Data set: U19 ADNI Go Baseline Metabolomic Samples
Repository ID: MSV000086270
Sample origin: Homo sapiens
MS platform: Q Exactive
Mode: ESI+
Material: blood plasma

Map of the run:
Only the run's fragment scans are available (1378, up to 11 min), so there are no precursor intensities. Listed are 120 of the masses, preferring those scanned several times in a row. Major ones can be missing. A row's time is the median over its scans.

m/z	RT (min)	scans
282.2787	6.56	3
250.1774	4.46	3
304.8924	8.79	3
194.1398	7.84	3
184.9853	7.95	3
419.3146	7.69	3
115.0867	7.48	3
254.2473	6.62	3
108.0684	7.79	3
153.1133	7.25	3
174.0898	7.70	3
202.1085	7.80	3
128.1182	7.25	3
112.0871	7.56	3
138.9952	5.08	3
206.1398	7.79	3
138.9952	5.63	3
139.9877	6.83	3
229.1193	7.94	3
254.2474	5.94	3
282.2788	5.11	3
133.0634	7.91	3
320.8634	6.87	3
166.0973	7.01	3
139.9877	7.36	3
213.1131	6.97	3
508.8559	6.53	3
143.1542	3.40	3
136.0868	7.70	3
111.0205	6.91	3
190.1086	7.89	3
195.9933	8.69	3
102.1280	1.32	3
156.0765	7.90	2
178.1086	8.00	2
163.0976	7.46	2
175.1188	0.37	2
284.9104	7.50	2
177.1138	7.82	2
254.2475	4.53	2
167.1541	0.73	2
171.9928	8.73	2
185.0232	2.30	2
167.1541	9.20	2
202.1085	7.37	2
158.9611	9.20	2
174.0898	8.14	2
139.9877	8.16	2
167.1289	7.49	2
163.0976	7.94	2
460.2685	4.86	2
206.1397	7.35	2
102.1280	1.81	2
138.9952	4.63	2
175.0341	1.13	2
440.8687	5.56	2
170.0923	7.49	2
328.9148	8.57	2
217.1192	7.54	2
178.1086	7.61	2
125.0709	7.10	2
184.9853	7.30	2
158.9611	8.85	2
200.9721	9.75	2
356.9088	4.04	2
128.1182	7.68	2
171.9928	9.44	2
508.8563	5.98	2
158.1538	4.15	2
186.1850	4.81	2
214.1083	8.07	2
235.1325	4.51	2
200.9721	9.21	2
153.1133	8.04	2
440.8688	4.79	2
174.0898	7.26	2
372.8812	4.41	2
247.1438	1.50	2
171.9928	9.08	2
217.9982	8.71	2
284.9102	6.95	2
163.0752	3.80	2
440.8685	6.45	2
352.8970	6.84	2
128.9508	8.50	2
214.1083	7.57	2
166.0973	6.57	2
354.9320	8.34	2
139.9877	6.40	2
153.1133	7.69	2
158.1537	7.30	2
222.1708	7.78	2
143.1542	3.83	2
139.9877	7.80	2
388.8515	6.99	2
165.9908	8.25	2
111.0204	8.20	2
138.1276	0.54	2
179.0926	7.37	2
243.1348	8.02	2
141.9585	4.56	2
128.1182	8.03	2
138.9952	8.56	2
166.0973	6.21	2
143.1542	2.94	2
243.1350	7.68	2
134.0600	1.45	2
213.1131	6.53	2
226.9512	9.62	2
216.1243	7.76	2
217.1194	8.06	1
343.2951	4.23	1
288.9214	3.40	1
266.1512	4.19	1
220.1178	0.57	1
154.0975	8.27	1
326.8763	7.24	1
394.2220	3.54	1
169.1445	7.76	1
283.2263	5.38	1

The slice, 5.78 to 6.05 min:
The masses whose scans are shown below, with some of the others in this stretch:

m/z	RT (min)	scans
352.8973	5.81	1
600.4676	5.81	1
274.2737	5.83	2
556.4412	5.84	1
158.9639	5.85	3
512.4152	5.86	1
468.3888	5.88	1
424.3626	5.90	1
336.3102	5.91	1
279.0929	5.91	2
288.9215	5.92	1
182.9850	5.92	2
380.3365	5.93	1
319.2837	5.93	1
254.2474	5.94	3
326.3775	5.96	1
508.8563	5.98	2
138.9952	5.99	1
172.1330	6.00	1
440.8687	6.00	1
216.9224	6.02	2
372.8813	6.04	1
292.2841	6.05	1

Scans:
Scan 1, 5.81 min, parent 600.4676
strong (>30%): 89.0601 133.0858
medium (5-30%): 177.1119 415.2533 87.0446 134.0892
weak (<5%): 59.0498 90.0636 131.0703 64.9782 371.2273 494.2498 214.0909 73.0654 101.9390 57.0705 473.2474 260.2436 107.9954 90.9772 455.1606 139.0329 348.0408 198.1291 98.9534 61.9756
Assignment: [M+NH4]+ of C30H62O10; probably Polidocanol, CCCCCCCCCCCCOCCOCCOCCOCCOCCOCCOCCOCCOCCO or a near isomer.
Fragment ions: 415.2533 C18H39O10+ (loss of C12H27N); 177.1119 C8H17O4+; 133.0858 C6H13O3+; 89.0601 C4H9O2+; 87.0446 C4H7O2+; 59.0498 C3H7O+

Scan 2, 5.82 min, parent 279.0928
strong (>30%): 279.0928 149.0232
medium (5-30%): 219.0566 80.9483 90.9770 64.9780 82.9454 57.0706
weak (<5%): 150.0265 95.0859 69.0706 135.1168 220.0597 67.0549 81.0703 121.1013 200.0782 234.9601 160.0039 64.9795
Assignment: The ion is C18H16OP+.

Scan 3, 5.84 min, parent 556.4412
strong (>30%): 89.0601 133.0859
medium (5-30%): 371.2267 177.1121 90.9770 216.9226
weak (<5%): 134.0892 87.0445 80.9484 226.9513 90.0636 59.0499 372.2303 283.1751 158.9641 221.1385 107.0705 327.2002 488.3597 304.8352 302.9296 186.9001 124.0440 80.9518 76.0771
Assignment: [M+NH4]+ of C28H58O9; probably Octaethylene glycol monododecyl ether, CCCCCCCCCCCCOCCOCCOCCOCCOCCOCCOCCOCCO or a near isomer.
Fragment ions: 371.2267 C16H35O9+ (loss of C12H27N); 177.1121 C8H17O4+; 133.0859 C6H13O3+; 89.0601 C4H9O2+; 87.0445 C4H7O2+

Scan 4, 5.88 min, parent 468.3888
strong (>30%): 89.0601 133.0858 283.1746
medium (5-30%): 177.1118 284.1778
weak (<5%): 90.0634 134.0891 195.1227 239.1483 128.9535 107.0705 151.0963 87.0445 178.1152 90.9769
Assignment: C24H54NO7+; most likely C24H50O7 as [M+NH4]+. No structure assigned.
Fragment ions: 283.1746 C12H27O7+ (loss of C12H27N)
Candidates for C24H50O7 [M+NH4]+, with the chance of each: Hexaethylene glycol monododecyl ether, CCCCCCCCCCCCOCCOCCOCCOCCOCCOCCO, p=0.38; CCCCCCCCCCC(C)OCCOCCOCCOCCOCCOCCO (in silico), p=0.05; none of these, p=0.57

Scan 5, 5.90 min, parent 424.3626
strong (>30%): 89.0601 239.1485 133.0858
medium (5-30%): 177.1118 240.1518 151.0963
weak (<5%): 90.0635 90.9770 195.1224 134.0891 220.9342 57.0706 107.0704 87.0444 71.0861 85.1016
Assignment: [M+NH4]+ of C22H46O6; probably Laureth-5, CCCCCCCCCCCCOCCOCCOCCOCCOCCO or a near isomer.
Fragment ions: 239.1485 C10H23O6+ (loss of C12H27N); 195.1224 C8H19O5+; 151.0963 C6H15O4+
Candidates for C22H46O6 [M+NH4]+, with the chance of each: Laureth-5, CCCCCCCCCCCCOCCOCCOCCOCCOCCO, p=0.49; CCCCCCCCCCC(C)OCCOCCOCCOCCOCCO, p=0.17; CCCCCCCCCC(CC)OCCOCCOCCOCCOCCO, p=0.09; CCCCCCCC(CCCC)OCCOCCOCCOCCOCCO, p=0.04; none of these, p=0.21

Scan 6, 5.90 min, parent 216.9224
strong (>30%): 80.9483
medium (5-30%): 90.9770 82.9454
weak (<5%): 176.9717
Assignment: Likely salt cluster ion: C2O2ClF3Na3+.

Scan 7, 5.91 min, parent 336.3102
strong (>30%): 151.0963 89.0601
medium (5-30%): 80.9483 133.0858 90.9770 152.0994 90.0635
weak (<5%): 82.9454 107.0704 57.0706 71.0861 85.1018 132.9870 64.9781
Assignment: [M+NH4]+ of C18H38O4; probably Triethylene Glycol Monododecyl Ether, CCCCCCCCCCCCOCCOCCOCCO or a near isomer.
Fragment ions: 151.0963 C6H15O4+ (loss of C12H27N); 107.0704 C4H11O3+

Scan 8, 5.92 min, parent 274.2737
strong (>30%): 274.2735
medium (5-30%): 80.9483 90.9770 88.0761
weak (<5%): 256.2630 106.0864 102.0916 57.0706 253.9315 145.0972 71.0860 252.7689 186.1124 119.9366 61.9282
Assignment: The ion is C16H36NO2+.

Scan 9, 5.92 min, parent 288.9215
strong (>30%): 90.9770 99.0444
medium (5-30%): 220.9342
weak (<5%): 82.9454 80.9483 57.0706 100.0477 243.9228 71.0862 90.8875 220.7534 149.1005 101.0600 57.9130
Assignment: Reads as inorganic or metal-containing ion.

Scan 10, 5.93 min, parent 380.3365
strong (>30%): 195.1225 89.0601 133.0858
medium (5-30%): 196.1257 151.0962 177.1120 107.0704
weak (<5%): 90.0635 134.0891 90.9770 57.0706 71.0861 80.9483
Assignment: [M+NH4]+ of C20H42O5; a weak lead is 3,6,9,12-Tetraoxatetracosan-1-ol, CCCCCCCCCCCCOCCOCCOCCOCCO or something close to it.
Fragment ions: 195.1225 C8H19O5+ (loss of C12H27N); 151.0962 C6H15O4+; 107.0704 C4H11O3+

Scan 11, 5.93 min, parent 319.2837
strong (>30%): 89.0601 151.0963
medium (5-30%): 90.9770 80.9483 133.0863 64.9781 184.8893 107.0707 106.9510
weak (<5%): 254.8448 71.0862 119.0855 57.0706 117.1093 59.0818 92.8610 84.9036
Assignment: Comes out with scan 7, and together they fit one molecule, C18H38O4, as [M+NH4]+ there and [M+H]+ here. [M+H]+ of C18H38O4; probably Triethylene Glycol Monododecyl Ether, CCCCCCCCCCCCOCCOCCOCCO or a near isomer.
Fragment ions: 151.0963 C6H15O4+ (loss of C12H24); 119.0855 C9H11+; 107.0707 C4H11O3+; 71.0862 C5H11+; 57.0706 C4H9+

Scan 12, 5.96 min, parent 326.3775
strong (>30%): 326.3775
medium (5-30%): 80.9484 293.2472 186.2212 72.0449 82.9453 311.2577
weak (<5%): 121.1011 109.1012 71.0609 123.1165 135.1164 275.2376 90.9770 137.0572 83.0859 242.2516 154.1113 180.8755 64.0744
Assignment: Fragments with one fitting formula: 123.1165 C9H15+, 121.1011 C9H13+, 109.1012 C8H13+, 83.0859 C6H11+. No confident formula. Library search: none.

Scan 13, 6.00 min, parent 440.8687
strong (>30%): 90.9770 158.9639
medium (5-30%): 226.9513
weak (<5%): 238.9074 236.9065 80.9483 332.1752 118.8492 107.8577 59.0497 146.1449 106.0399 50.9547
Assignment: Reads as inorganic or metal-containing ion.

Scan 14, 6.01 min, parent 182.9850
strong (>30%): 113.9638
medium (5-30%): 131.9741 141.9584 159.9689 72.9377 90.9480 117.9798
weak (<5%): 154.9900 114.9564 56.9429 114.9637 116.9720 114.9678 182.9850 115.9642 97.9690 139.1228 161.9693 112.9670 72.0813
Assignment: Reads as inorganic or metal-containing ion.

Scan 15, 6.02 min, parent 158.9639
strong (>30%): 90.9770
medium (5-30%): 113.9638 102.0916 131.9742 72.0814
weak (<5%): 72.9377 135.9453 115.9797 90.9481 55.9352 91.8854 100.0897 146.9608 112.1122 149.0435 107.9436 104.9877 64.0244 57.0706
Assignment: Reads as salt cluster ion.

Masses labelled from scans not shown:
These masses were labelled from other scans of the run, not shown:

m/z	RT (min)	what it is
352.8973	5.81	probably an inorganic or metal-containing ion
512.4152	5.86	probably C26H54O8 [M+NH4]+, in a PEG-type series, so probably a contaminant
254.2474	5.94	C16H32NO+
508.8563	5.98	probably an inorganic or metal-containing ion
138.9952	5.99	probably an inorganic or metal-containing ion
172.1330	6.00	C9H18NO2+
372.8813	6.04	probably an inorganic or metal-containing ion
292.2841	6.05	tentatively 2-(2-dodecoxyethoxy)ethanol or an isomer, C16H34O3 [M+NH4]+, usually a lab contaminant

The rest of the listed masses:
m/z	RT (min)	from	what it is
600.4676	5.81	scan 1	likely Polidocanol or an isomer, C30H62O10 [M+NH4]+, usually a lab contaminant
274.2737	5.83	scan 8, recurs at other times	probably C16H36NO2+ (perhaps background, or a peak's tail)
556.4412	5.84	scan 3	likely Octaethylene glycol monododecyl ether or an isomer, C28H58O9 [M+NH4]+, usually a lab contaminant
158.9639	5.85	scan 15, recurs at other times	probably a salt cluster ion (perhaps background, or a peak's tail)
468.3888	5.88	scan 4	probably C24H50O7 [M+NH4]+, in a PEG-type series, so probably a contaminant
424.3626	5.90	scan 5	likely Laureth-5 or an isomer, C22H46O6 [M+NH4]+, usually a lab contaminant
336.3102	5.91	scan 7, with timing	probably [M+NH4]+ of the molecule that gives 319.2837 (likely Triethylene Glycol Monododecyl Ether or an isomer), usually a lab contaminant
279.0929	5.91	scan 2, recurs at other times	probably C18H16OP+ (perhaps background, or a peak's tail)
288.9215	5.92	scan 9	probably an inorganic or metal-containing ion
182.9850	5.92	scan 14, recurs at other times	probably an inorganic or metal-containing ion (perhaps background, or a peak's tail)
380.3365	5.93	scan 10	tentatively 3,6,9,12-Tetraoxatetracosan-1-ol or an isomer, C20H42O5 [M+NH4]+, usually a lab contaminant
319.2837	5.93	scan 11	likely Triethylene Glycol Monododecyl Ether or an isomer, C18H38O4 [M+H]+, usually a lab contaminant
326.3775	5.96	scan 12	unlabelled
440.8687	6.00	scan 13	probably an inorganic or metal-containing ion
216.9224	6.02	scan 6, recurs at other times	probably a salt cluster ion (perhaps background, or a peak's tail)

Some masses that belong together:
- At 5.93 min, 2 masses probably come from one molecule, likely Triethylene Glycol Monododecyl Ether or an isomer (C18H38O4), usually a lab contaminant: 319.2837 [M+H]+ and 336.3102 [M+NH4]+.